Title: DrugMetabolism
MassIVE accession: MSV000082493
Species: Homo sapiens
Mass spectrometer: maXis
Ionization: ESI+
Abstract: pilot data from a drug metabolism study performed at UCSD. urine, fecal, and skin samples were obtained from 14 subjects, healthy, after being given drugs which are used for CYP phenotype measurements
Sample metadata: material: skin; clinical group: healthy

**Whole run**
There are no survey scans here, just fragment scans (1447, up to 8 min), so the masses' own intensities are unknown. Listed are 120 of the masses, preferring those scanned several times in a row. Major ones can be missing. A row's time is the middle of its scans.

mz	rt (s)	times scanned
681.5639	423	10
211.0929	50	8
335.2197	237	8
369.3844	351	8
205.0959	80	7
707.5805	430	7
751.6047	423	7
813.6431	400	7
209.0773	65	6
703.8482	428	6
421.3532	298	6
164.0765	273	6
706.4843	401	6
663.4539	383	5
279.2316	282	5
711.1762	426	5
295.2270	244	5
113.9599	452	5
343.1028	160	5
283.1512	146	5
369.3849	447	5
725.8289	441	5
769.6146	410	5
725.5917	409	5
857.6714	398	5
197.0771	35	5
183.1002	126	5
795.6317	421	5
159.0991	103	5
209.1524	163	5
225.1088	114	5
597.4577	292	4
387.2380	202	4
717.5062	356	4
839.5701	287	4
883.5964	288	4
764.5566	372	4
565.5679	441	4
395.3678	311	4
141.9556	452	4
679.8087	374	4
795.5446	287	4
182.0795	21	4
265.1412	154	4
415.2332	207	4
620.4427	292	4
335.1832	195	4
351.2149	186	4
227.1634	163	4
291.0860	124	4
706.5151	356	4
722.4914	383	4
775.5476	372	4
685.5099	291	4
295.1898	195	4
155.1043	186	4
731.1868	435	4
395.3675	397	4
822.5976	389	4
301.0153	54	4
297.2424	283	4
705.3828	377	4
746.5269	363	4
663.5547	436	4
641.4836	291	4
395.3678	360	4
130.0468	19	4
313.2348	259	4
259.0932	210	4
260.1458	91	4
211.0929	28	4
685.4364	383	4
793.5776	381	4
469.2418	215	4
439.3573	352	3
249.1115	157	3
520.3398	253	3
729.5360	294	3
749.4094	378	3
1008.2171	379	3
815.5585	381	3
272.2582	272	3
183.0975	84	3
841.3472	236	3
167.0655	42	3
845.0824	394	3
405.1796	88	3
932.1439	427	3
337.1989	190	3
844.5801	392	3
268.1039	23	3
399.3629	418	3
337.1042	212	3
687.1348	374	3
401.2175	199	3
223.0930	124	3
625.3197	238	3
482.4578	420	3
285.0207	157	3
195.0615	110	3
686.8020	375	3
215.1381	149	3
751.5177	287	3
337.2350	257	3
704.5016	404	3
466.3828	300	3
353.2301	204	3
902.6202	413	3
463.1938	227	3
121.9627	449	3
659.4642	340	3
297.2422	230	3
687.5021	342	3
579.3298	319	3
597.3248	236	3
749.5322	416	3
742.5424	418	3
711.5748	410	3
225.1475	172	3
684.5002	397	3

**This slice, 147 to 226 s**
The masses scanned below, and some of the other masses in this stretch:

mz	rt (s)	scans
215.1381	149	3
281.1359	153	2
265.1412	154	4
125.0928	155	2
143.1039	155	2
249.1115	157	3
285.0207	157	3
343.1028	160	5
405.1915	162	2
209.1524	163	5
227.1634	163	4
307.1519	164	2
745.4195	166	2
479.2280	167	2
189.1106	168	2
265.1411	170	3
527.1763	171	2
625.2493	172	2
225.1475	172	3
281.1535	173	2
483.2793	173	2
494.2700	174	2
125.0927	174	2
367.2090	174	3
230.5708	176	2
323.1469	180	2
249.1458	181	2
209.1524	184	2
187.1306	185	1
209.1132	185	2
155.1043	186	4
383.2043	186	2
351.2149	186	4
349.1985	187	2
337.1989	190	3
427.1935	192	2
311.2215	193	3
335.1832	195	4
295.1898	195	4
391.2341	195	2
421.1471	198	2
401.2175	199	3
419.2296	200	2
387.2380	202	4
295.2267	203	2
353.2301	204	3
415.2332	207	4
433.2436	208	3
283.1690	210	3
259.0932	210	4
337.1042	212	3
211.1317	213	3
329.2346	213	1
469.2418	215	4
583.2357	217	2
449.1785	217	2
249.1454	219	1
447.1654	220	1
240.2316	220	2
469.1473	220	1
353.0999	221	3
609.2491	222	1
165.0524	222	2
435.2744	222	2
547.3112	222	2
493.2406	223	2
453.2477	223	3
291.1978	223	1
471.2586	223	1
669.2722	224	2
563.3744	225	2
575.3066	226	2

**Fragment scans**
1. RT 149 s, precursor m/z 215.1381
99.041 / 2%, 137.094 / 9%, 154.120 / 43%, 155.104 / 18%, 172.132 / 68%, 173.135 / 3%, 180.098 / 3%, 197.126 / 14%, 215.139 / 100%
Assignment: Likely formula C10H18N2O3 ([M+H]+, ion C10H19N2O3+).
Fragment ions:
  137.094: C9H13O+
  154.120: C9H16NO+
  155.104: C9H15O2+
  172.132: C9H18NO2+
  197.126: C10H17N2O2+
  215.139: C10H19N2O3+ precursor
Candidates for C10H18N2O3 [M+H]+, with the chance of each:
  Dethiobiotin, CC1NC(=O)NC1CCCCCC(=O)O, p=0.39
  2-[1-[(carbamoylamino)methyl]cyclohexyl]acetic acid, NC(=O)NCC1(CC(=O)O)CCCCC1, p=0.16
  other, p=0.45

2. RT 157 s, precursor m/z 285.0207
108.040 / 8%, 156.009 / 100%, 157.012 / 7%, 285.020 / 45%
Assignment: Sulfachloropyridazine, Nc1ccc(S(=O)(=O)Nc2ccc(Cl)nn2)cc1; C10H9ClN4O2S, [M+H]+. No standard was run. Class: Benzene and substituted derivatives.
Candidates for C10H9ClN4O2S [M+H]+, with the chance of each:
  Sulfachloropyridazine, Nc1ccc(S(=O)(=O)Nc2ccc(Cl)nn2)cc1, p=0.91
  Sulfaclozine, Nc1ccc(S(=O)(=O)Nc2cncc(Cl)n2)cc1, p=0.04
  other, p=0.05

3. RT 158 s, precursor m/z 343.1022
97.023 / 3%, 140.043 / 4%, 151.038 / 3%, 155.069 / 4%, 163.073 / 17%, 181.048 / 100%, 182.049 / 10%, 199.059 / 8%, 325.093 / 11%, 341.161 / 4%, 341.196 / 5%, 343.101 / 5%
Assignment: Ion formula C15H19O9+; adduct and structure open.
Fragment ions:
  155.069: C8H11O3+
  163.073: C10H11O2+
  181.048: C9H9O4+
  199.059: C9H11O5+
  325.093: C15H17O8+
  343.101: C15H19O9+ precursor

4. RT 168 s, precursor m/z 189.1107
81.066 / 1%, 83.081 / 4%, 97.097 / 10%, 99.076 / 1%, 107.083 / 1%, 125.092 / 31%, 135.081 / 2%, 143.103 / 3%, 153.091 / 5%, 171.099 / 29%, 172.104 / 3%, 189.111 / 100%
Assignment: [M+H]+ of Azelaic acid (C9H16O4); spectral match. O=C(O)CCCCCCCC(=O)O.
Fragment ions:
  135.081: C9H11O+
  153.091: C9H13O2+
  171.099: C9H15O3+
  189.111: C9H17O4+ precursor

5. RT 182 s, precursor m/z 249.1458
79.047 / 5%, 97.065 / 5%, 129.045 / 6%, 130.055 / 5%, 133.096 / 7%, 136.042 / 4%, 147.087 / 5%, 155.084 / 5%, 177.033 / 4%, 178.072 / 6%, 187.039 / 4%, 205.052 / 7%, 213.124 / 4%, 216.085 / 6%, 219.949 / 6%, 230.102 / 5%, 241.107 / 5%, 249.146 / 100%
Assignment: Tentative composition C13H22NaO3+. This ion alone may not settle the call.

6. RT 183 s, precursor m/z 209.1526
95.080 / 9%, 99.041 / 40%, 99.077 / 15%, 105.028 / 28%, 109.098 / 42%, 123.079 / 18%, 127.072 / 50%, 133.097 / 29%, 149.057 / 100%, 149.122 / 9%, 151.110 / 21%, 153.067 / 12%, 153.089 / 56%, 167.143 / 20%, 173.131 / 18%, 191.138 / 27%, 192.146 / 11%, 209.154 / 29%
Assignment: Tentative composition C13H21O2+. A better scan would help confirm this. Much of the strong signal is not assigned to this ion.

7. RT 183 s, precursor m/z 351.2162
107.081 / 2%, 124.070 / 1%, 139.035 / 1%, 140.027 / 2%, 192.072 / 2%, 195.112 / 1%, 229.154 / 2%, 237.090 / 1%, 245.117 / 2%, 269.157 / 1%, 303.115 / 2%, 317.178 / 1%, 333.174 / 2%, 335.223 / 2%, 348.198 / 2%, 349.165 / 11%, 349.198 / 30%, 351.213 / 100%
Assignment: Tentative composition C18H32NaO5+. A better scan would help confirm this.

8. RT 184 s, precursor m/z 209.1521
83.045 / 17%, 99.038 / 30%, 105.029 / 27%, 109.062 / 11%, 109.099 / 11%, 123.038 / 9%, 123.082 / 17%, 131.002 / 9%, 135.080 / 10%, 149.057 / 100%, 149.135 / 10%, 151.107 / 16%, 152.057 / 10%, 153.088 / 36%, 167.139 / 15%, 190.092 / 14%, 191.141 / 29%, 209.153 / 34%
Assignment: Tentative composition C13H21O2+. A better scan would help confirm this. Much of the strong signal is not assigned to this ion.

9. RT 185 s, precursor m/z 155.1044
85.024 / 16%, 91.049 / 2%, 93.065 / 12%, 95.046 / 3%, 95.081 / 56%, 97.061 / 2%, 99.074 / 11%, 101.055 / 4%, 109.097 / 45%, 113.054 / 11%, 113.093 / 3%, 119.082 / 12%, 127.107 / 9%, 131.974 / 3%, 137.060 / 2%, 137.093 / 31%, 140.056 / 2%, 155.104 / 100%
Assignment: Mass differences fit H2O to 137.093, 2 H2O to 119.082.

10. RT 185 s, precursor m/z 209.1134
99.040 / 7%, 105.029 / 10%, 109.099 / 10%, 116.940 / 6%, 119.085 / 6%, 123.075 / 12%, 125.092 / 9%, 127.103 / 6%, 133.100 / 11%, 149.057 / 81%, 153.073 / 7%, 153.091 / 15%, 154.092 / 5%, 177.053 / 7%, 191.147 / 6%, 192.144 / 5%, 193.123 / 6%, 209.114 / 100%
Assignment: Tentative composition C10H18NaO3+. A better scan would help confirm this.
Fragment ions:
  99.040: C3H8NaO2+
  105.029: C5H6NaO+
  119.085: C9H11+
  125.092: C6H14NaO+
  133.100: C10H13+
  149.057: C7H10NaO2+
  153.091: C9H13O2+
  209.114: C10H18NaO3+ precursor

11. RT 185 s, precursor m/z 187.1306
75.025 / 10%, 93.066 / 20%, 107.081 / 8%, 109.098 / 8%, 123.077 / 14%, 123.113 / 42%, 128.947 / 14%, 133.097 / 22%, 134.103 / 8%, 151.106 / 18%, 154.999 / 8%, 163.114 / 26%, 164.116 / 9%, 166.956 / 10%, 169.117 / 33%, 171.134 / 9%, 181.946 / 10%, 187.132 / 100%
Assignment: Tentative composition C10H19O3+. This ion alone may not settle the call.

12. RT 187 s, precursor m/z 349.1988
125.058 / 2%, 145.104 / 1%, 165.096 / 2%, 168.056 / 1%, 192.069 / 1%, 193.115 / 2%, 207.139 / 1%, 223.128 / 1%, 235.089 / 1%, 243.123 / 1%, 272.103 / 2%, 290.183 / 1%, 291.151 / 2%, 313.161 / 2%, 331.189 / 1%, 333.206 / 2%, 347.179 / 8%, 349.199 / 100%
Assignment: Tentative composition C20H29O5+. A better scan would help confirm this.

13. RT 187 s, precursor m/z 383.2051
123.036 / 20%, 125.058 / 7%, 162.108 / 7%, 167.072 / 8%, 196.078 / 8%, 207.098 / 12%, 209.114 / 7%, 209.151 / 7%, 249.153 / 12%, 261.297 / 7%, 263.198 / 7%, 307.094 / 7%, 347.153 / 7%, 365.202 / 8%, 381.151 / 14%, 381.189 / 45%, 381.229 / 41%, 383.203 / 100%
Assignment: No confident match or formula.

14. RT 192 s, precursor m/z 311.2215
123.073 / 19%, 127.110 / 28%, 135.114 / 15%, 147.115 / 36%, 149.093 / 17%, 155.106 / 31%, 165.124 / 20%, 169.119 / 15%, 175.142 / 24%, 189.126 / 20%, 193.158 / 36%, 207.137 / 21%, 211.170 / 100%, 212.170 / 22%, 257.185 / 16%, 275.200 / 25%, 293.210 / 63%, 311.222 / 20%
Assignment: Ion formula C18H31O4+; adduct and structure open.
Fragment ions:
  127.110: C8H15O+
  147.115: C11H15+
  155.106: C9H15O2+
  193.158: C13H21O+
  207.137: C13H19O2+
  211.170: C13H23O2+
  275.200: C18H27O2+
  293.210: C18H29O3+
  311.222: C18H31O4+ precursor

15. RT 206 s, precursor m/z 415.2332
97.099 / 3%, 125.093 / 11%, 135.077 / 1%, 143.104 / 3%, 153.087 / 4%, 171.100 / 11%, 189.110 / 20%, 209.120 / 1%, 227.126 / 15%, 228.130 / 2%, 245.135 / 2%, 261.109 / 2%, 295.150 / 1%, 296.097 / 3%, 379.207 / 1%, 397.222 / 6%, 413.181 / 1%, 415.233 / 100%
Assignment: Ion formula C21H35O8+; adduct and structure open.
Fragment ions:
  171.100: C9H15O3+
  189.110: C9H17O4+
  227.126: C12H19O4+
  245.135: C12H21O5+
  295.150: C16H23O5+
  379.207: C21H31O6+
  397.222: C21H33O7+
  415.233: C21H35O8+ precursor

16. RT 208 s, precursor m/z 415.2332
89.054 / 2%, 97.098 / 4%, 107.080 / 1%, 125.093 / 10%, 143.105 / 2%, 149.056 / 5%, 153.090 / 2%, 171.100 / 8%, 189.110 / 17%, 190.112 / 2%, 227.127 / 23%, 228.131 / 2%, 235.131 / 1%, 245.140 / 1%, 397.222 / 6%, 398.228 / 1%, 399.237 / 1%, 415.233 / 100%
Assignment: Ion formula C21H35O8+; adduct and structure open.
Fragment ions:
  143.105: C8H15O2+
  153.090: C9H13O2+
  171.100: C9H15O3+
  189.110: C9H17O4+
  227.127: C12H19O4+
  235.131: C14H19O3+
  397.222: C21H33O7+
  415.233: C21H35O8+ precursor

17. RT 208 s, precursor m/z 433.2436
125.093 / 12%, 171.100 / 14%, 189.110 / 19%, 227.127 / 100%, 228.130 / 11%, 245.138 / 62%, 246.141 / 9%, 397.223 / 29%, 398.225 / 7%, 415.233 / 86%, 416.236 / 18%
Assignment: Tentative composition C21H37O9+.
Fragment ions:
  171.100: C9H15O3+
  189.110: C9H17O4+
  227.127: C12H19O4+
  245.138: C12H21O5+
  397.223: C21H33O7+
  415.233: C21H35O8+

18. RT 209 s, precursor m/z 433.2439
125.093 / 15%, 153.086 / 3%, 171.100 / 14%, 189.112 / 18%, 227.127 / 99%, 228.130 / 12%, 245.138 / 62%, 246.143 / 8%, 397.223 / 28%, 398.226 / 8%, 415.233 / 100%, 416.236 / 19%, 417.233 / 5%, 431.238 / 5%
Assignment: Tentative composition C21H37O9+.
Fragment ions:
  171.100: C9H15O3+
  189.112: C9H17O4+
  227.127: C12H19O4+
  245.138: C12H21O5+
  397.223: C21H33O7+
  415.233: C21H35O8+

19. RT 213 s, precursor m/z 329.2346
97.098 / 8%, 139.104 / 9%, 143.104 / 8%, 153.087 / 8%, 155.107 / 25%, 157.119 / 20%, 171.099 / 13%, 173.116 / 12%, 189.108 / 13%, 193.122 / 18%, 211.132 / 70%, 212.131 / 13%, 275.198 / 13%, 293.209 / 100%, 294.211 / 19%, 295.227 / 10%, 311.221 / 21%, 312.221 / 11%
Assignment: Tentative composition C18H33O5+. This ion alone may not settle the call.
Fragment ions:
  155.107: C9H15O2+
  173.116: C9H17O3+
  211.132: C12H19O3+
  275.198: C18H27O2+
  293.209: C18H29O3+
  311.221: C18H31O4+

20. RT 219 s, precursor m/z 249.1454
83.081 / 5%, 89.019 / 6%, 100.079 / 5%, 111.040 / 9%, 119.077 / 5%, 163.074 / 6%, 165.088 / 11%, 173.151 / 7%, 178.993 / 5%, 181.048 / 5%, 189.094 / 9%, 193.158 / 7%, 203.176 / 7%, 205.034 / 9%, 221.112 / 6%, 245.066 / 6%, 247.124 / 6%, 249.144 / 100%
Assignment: Tentative composition C13H22NaO3+. This ion alone may not settle the call.

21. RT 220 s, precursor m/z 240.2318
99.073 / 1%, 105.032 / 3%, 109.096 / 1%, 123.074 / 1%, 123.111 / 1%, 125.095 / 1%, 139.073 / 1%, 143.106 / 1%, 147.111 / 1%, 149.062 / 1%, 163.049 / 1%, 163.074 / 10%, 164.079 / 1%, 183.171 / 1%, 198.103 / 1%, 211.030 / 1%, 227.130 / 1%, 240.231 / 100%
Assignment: Tentative composition C15H30NO+. May be an in-source fragment.

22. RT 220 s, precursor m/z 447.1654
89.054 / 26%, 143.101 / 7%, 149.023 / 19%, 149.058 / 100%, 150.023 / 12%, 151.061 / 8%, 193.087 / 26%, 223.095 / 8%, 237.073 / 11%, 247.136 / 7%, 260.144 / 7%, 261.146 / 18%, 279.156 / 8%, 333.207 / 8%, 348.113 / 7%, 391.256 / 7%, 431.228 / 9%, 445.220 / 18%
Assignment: Likely formula C23H26O9 ([M+H]+, ion C23H27O9+). A better scan would help confirm this.
Fragment ions:
  149.023: C8H5O3+
  149.058: C9H9O2+
  223.095: C12H15O4+
  237.073: C12H13O5+
  261.146: C16H21O3+
  279.156: C16H23O4+
Candidates for C23H26O9 [M+H]+, with the chance of each:
  O=C(OCCOCCOC(=O)c1ccccc1C(=O)OCCOCCO)c1ccccc1 (in silico), p=0.12
  other, p=0.88

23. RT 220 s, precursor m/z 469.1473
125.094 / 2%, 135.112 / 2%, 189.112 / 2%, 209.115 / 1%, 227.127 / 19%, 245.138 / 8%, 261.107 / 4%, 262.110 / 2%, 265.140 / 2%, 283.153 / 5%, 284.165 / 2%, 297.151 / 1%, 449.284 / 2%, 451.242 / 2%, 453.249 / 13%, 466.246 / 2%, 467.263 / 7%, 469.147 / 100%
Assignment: Appears at about the same time as scan 22, and the two masses fit one molecule, C23H26O9, as [M+H]+ there and [M+Na]+ here. The ion is then C23H26NaO9+.
Fragment ions:
  189.112: C9H17O4+
  227.127: C12H19O4+
  245.138: C12H21O5+
  261.107: C13H18NaO4+
  469.147: C23H26NaO9+ precursor

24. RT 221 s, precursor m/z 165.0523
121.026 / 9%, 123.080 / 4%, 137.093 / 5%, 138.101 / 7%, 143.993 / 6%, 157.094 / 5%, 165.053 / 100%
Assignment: Tentative composition C7H10NaO3+.

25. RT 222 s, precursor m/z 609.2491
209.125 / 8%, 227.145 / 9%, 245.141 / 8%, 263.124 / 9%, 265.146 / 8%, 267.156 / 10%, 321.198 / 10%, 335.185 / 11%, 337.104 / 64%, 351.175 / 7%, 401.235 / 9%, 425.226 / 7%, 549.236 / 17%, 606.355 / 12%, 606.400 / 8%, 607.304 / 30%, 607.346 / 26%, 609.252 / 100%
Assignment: Tentative composition C28H42NaO13+. A better scan would help confirm this.

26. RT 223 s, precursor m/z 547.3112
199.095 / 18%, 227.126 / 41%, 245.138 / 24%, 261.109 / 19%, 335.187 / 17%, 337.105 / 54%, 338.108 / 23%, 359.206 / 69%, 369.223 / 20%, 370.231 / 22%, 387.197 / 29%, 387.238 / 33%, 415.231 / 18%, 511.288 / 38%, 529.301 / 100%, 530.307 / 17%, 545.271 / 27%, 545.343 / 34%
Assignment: Formula candidates: C28H43N4O7+, score 0.14. Mass differences fit H2O to 529.301, 2 H2O to 511.288.

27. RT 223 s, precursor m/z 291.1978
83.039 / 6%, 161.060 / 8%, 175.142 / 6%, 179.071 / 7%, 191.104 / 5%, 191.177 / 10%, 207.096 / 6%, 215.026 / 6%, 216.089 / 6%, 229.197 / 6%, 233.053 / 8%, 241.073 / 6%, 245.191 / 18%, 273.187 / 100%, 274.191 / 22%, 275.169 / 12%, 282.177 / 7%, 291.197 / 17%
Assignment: Likely formula C15H30O3S ([M+H]+, ion C15H31O3S+). A better scan would help confirm this.
Fragment ions:
  191.177: C14H23+
  229.197: C14H29S+
  245.191: C14H29OS+
  273.187: C15H29O2S+
  275.169: C14H27O3S+
  291.197: C15H31O3S+ precursor

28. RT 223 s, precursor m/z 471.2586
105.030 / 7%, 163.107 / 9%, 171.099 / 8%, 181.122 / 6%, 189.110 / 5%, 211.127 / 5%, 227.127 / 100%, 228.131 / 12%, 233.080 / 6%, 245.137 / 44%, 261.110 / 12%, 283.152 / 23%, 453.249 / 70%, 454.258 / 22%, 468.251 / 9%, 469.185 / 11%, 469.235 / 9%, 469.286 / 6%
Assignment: Tentative composition C24H39O9+.
Fragment ions:
  171.099: C9H15O3+
  181.122: C11H17O2+
  189.110: C9H17O4+
  227.127: C12H19O4+
  233.080: C13H13O4+
  245.137: C12H21O5+
  283.152: C15H23O5+
  453.249: C24H37O8+

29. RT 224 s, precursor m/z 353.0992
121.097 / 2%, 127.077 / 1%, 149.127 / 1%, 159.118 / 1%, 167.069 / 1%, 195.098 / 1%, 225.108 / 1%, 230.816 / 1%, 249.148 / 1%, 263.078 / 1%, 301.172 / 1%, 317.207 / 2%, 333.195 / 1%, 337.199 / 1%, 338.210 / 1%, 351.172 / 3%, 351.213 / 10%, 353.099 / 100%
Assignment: Ion formula C18H18NaO6+; adduct and structure open. This ion alone may not settle the call.

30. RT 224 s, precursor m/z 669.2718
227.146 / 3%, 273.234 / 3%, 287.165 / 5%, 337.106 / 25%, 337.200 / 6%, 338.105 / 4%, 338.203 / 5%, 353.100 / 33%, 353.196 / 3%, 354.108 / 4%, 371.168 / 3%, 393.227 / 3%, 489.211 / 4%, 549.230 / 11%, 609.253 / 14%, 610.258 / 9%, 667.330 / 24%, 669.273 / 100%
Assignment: Mass differences fit C2H4O2 to 609.253, C6H12O6 to 489.211.

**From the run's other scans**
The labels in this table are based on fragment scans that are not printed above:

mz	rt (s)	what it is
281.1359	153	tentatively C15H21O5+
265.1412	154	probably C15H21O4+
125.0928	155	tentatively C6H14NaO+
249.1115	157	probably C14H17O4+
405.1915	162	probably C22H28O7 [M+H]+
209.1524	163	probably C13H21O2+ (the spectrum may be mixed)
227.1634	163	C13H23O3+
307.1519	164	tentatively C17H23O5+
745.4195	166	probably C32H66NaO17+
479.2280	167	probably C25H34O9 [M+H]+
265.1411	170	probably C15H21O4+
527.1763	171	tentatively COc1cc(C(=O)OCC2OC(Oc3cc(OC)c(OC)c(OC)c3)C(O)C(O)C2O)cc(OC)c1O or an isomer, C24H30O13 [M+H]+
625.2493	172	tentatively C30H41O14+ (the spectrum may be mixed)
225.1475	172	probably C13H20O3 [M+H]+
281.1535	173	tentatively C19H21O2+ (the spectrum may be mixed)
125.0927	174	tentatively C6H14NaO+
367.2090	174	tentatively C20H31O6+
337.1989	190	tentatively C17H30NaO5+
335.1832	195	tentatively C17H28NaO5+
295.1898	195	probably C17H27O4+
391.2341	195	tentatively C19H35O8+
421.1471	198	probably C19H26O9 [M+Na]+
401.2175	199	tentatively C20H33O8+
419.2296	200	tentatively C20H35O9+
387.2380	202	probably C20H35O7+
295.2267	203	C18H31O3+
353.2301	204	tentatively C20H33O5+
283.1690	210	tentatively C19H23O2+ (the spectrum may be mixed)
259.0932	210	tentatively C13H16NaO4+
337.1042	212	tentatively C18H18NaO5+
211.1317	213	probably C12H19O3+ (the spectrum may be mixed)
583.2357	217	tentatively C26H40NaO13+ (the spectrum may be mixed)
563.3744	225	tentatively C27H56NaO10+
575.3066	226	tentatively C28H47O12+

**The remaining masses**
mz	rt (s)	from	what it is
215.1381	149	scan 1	probably C10H18N2O3 [M+H]+
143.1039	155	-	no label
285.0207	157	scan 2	Sulfachloropyridazine, C10H9ClN4O2S [M+H]+, often an added standard
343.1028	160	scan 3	C15H19O9+
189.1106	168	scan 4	putatively Azelaic acid, C9H16O4 [M+H]+
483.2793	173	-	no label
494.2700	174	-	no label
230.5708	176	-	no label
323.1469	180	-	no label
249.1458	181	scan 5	tentatively C13H22NaO3+
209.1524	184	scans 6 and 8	tentatively C13H21O2+ (the spectrum may be mixed)
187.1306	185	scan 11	tentatively C10H19O3+
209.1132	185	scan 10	tentatively C10H18NaO3+
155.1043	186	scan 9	no label
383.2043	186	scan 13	no label
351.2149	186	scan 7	tentatively C18H32NaO5+
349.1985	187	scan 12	tentatively C20H29O5+
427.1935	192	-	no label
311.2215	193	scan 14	C18H31O4+
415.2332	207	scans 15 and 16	C21H35O8+
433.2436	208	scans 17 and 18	tentatively C21H37O9+
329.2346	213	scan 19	tentatively C18H33O5+
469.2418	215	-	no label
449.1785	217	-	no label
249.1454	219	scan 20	tentatively C13H22NaO3+
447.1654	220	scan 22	probably C23H26O9 [M+H]+
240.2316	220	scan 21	tentatively C15H30NO+
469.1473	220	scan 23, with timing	probably [M+Na]+ of the molecule that gives 447.1654 (C23H26O9)
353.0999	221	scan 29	probably C18H18NaO6+
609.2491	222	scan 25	tentatively C28H42NaO13+
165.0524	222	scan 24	tentatively C7H10NaO3+
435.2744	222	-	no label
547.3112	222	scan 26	no label
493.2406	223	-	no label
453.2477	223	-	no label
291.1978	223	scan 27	probably C15H30O3S [M+H]+
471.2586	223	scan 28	tentatively C24H39O9+
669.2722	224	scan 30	no label

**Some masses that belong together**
- At 220 s, 2 masses probably come from one molecule, C23H26O9: 447.1654 [M+H]+ and 469.1473 [M+Na]+.